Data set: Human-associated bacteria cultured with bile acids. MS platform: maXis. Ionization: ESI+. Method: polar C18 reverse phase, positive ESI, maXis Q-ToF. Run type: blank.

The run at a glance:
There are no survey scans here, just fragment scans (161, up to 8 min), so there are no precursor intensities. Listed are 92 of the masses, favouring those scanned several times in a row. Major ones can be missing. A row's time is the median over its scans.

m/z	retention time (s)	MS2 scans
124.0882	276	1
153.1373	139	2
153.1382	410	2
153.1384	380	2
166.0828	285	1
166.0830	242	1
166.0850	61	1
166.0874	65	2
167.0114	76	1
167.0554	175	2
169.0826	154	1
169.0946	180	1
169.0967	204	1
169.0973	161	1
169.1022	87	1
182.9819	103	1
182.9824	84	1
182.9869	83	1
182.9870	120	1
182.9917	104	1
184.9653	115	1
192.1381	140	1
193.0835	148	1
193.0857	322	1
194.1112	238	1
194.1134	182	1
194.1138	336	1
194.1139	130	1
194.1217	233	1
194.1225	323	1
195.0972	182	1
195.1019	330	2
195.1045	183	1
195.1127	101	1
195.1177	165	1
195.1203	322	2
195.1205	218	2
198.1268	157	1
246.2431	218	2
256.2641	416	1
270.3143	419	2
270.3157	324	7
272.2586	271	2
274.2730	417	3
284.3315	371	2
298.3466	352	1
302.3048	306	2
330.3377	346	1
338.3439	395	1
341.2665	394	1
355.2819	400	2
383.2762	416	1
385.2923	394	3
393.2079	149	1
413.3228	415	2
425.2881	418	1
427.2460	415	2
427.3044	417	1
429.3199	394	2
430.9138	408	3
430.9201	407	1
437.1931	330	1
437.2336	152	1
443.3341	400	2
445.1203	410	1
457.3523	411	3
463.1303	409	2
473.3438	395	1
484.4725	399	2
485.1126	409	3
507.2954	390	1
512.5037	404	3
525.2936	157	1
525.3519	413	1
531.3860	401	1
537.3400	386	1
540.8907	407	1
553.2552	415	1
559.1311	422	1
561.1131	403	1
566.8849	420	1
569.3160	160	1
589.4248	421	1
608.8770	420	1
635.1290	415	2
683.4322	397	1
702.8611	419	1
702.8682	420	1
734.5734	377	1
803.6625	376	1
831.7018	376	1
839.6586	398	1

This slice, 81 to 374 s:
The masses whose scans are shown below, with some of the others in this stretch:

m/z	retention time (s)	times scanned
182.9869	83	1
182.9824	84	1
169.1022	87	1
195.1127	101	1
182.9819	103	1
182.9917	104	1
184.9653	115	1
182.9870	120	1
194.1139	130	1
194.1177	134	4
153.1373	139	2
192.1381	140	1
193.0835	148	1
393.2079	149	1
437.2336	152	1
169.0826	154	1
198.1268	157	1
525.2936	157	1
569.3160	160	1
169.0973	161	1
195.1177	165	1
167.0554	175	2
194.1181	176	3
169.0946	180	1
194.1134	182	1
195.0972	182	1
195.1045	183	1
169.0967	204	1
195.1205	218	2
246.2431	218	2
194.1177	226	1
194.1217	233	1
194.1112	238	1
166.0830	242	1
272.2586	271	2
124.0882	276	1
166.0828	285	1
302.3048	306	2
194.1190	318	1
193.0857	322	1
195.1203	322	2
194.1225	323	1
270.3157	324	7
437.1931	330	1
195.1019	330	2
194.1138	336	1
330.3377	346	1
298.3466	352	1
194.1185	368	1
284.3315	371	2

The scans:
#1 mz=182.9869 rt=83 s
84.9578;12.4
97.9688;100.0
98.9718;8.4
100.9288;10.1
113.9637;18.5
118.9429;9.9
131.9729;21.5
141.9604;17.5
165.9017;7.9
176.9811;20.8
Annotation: Likely inorganic or metal-containing ion. Confidence 0.65.

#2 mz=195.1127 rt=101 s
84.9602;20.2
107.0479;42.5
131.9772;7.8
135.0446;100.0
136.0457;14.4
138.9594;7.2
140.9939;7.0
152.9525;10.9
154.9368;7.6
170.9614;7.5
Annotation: C10H15N2O2+; most likely C10H14N2O2 as [M+H]+. No structure assigned. This scan alone may not settle the call. Confidence 0.75.
Assigned peaks: 135.0446: C8H7O2+

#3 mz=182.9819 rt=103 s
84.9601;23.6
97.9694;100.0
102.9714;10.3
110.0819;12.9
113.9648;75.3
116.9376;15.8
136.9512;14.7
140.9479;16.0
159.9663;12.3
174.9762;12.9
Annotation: Likely inorganic or metal-containing ion. Confidence 0.65.

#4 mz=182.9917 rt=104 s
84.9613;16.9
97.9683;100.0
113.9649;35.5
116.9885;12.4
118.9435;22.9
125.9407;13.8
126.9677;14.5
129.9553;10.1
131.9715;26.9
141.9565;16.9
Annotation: Likely inorganic or metal-containing ion. Confidence 0.65.

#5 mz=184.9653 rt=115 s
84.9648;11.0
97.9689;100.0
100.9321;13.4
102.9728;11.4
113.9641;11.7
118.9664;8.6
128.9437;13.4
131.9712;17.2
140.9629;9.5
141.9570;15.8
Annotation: Likely inorganic or metal-containing ion. Confidence 0.65.

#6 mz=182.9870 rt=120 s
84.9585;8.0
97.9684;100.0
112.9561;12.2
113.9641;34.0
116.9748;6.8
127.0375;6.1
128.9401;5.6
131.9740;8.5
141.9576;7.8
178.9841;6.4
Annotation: Likely inorganic or metal-containing ion. Confidence 0.80.

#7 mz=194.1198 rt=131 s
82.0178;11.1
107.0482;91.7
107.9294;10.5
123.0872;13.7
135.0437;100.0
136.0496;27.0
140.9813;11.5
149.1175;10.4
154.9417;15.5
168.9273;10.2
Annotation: No annotation.

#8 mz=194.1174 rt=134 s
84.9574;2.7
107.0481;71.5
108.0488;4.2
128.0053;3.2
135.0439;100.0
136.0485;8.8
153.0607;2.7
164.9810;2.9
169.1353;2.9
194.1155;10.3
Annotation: The ion is C11H16NO2+. This scan alone may not settle the call. Confidence 0.97.
Assigned peaks: 194.1155: C11H16NO2+ precursor; 135.0439: C8H7O2+

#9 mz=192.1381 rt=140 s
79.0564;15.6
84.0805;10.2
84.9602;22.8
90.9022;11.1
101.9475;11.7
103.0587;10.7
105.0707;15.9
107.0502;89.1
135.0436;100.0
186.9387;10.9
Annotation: The ion is C12H18NO+. This scan alone may not settle the call. Some main peaks are unassigned, so the spectrum may be mixed.

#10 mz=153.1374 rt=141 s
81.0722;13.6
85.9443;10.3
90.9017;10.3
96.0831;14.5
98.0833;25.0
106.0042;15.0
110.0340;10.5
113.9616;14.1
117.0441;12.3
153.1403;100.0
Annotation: Unknown.

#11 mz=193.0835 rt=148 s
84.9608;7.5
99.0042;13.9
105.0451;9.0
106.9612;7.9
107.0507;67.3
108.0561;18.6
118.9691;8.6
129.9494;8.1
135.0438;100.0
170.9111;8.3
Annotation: Ion formula probably C9H14NaO3+. This scan alone may not settle the call.

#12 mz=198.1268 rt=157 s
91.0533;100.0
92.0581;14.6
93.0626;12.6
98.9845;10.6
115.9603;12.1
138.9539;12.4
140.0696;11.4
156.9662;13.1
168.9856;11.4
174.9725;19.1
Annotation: The ion is C14H16N+. This scan alone may not settle the call. Some main peaks are unassigned, so the spectrum may be mixed.

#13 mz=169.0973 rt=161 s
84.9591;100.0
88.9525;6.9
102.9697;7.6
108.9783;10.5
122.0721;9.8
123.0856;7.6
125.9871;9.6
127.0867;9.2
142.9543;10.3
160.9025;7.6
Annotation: Ion formula probably C8H13N2O2+. Some main peaks are unassigned, so the spectrum may be mixed.

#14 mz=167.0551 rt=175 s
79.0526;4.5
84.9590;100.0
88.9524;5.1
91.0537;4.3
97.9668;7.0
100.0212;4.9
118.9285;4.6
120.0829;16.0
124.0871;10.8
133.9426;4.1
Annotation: Ion formula probably C5H11O6+. This scan alone may not settle the call. Some main peaks are unassigned, so the spectrum may be mixed.

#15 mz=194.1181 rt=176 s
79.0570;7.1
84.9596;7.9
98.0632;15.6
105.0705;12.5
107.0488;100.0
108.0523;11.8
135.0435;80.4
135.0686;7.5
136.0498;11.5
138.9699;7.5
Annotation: The ion is C11H16NO2+. This scan alone may not settle the call. Confidence 0.97.
Assigned peaks: 135.0435: C8H7O2+; 107.0488: C7H7O+; 105.0705: C8H9+

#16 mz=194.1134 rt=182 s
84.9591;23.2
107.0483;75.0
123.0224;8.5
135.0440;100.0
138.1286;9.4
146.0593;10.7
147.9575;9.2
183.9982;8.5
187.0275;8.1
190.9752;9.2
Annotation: Unknown.

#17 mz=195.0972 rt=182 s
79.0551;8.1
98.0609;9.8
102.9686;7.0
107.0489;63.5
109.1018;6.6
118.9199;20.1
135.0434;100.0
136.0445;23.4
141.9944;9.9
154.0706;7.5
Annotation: By mass alone: 109.1018 C8H13+, 79.0551 C6H7+.

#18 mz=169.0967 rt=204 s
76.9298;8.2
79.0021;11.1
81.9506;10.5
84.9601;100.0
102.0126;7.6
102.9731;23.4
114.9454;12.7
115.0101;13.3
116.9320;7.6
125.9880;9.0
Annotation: Ion formula probably C8H13N2O2+. This scan alone may not settle the call. Some main peaks are unassigned, so the spectrum may be mixed.

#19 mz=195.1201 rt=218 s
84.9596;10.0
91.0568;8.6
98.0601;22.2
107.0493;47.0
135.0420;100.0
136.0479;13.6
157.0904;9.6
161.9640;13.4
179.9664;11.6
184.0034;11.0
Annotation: Unknown.

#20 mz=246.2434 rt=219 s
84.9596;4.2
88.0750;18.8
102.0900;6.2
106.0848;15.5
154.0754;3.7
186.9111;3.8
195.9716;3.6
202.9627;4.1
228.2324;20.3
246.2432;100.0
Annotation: The ion is C14H32NO2+.

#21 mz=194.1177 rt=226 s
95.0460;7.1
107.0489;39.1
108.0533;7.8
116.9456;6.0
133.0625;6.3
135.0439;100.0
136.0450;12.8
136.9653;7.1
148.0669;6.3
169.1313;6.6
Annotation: The ion is C11H16NO2+. This scan alone may not settle the call. Confidence 0.98.
Assigned peaks: 135.0439: C8H7O2+; 107.0489: C7H7O+

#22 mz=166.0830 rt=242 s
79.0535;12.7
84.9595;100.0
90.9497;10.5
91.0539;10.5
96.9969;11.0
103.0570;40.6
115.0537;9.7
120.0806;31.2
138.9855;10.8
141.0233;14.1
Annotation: No confident match or formula.

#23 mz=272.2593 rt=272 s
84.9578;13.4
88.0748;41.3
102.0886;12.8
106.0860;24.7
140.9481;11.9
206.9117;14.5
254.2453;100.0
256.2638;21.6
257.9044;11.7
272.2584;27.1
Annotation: Ion formula probably C16H34NO2+.

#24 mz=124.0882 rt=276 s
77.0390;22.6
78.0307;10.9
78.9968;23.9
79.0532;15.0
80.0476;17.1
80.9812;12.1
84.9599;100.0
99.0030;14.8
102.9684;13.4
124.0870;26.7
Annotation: By mass alone: 77.0390 C6H5+.

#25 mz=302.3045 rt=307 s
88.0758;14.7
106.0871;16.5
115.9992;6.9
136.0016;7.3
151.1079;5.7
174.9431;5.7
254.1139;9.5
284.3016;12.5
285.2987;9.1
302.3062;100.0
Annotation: The ion is C18H40NO2+. This scan alone may not settle the call.

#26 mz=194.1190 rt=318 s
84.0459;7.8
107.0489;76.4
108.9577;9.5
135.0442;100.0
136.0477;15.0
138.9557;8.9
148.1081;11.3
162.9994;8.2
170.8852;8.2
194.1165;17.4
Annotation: Not annotated.

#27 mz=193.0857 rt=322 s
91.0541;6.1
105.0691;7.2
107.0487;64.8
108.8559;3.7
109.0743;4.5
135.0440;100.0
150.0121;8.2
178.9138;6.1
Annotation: The ion is C11H13O3+. This scan alone may not settle the call. Confidence 0.97.
Assigned peaks: 135.0440: C8H7O2+; 107.0487: C7H7O+; 105.0691: C8H9+; 91.0541: C7H7+

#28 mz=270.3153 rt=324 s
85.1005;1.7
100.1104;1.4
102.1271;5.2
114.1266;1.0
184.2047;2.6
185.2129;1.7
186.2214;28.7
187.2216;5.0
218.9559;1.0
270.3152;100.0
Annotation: The ion is C18H40N+. This scan alone may not settle the call. Confidence 0.97.
Assigned peaks: 270.3152: C18H40N+ precursor; 186.2214: C12H28N+; 102.1271: C6H16N+; 85.1005: C6H13+

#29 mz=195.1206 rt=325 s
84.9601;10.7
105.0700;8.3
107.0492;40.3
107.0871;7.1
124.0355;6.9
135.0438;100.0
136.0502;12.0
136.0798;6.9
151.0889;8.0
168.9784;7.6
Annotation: The ion is C11H16NO2+. What was isolated is the M+1 isotope of that ion. Confidence 0.98.

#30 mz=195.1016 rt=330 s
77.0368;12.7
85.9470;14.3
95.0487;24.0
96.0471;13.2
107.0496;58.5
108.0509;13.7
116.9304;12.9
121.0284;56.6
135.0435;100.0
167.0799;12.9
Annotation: C11H15O3+; most likely C11H14O3 as [M+H]+. No structure assigned. This scan alone may not settle the call. Confidence 0.75.
Assigned peaks: 135.0435: C8H7O2+; 121.0284: C7H5O2+; 107.0496: C7H7O+; 95.0487: C6H7O+

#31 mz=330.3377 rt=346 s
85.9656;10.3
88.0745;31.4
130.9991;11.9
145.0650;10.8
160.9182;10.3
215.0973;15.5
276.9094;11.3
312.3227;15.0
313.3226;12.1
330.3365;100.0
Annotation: The ion is C20H44NO2+. This scan alone may not settle the call.

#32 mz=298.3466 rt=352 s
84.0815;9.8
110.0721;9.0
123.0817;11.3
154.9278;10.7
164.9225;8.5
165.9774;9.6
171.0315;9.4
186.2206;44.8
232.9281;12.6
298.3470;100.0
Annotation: The ion is C20H44N+. This scan alone may not settle the call.

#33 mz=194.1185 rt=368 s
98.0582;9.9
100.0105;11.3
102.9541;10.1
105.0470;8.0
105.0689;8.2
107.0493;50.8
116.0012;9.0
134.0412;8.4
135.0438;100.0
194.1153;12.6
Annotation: Ion formula probably C11H16NO2+. Confidence 0.79.
Assigned peaks: 194.1153: C11H16NO2+ precursor; 135.0438: C8H7O2+; 107.0493: C7H7O+; 105.0689: C8H9+

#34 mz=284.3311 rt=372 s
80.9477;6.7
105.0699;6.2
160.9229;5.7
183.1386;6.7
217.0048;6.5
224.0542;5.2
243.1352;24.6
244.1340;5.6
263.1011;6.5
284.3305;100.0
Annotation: Ion formula probably C19H42N+. This scan alone may not settle the call.

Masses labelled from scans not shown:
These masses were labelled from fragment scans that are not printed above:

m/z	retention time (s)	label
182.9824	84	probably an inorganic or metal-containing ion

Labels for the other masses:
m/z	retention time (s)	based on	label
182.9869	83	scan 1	probably an inorganic or metal-containing ion
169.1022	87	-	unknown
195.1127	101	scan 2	probably C10H14N2O2 [M+H]+
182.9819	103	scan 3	probably an inorganic or metal-containing ion
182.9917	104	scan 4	probably an inorganic or metal-containing ion
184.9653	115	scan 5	probably an inorganic or metal-containing ion
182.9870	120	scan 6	probably an inorganic or metal-containing ion
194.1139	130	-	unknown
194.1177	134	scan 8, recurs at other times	probably C11H16NO2+ (perhaps background, or a peak's tail)
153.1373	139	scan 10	unknown
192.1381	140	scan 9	probably C12H18NO+ (the spectrum may be mixed)
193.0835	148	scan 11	tentatively C9H14NaO3+
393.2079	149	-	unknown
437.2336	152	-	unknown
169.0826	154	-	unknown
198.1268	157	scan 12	probably C14H16N+ (the spectrum may be mixed)
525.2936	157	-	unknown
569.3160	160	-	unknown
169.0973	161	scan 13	tentatively C8H13N2O2+ (the spectrum may be mixed)
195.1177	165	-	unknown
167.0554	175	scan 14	tentatively C5H11O6+ (the spectrum may be mixed)
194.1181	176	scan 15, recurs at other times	probably C11H16NO2+ (perhaps background, or a peak's tail)
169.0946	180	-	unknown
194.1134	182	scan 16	unknown
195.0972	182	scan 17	unknown
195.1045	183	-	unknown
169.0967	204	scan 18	tentatively C8H13N2O2+ (the spectrum may be mixed)
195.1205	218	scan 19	unknown
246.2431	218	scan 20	probably C14H32NO2+
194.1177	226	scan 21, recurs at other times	probably C11H16NO2+ (perhaps background, or a peak's tail)
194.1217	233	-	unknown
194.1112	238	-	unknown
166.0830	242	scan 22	unknown
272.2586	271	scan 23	tentatively C16H34NO2+
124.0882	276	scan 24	unknown
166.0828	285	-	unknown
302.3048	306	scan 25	probably C18H40NO2+
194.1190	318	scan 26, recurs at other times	unknown (perhaps background, or a peak's tail)
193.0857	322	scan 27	probably C11H13O3+
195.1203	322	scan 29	perhaps an isotope peak of C11H16NO2+
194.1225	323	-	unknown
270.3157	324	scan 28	probably C18H40N+
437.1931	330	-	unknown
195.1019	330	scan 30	probably C11H14O3 [M+H]+
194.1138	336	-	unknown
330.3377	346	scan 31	probably C20H44NO2+
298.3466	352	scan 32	probably C20H44N+
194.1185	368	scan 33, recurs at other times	tentatively C11H16NO2+ (perhaps background, or a peak's tail)
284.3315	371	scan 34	tentatively C19H42N+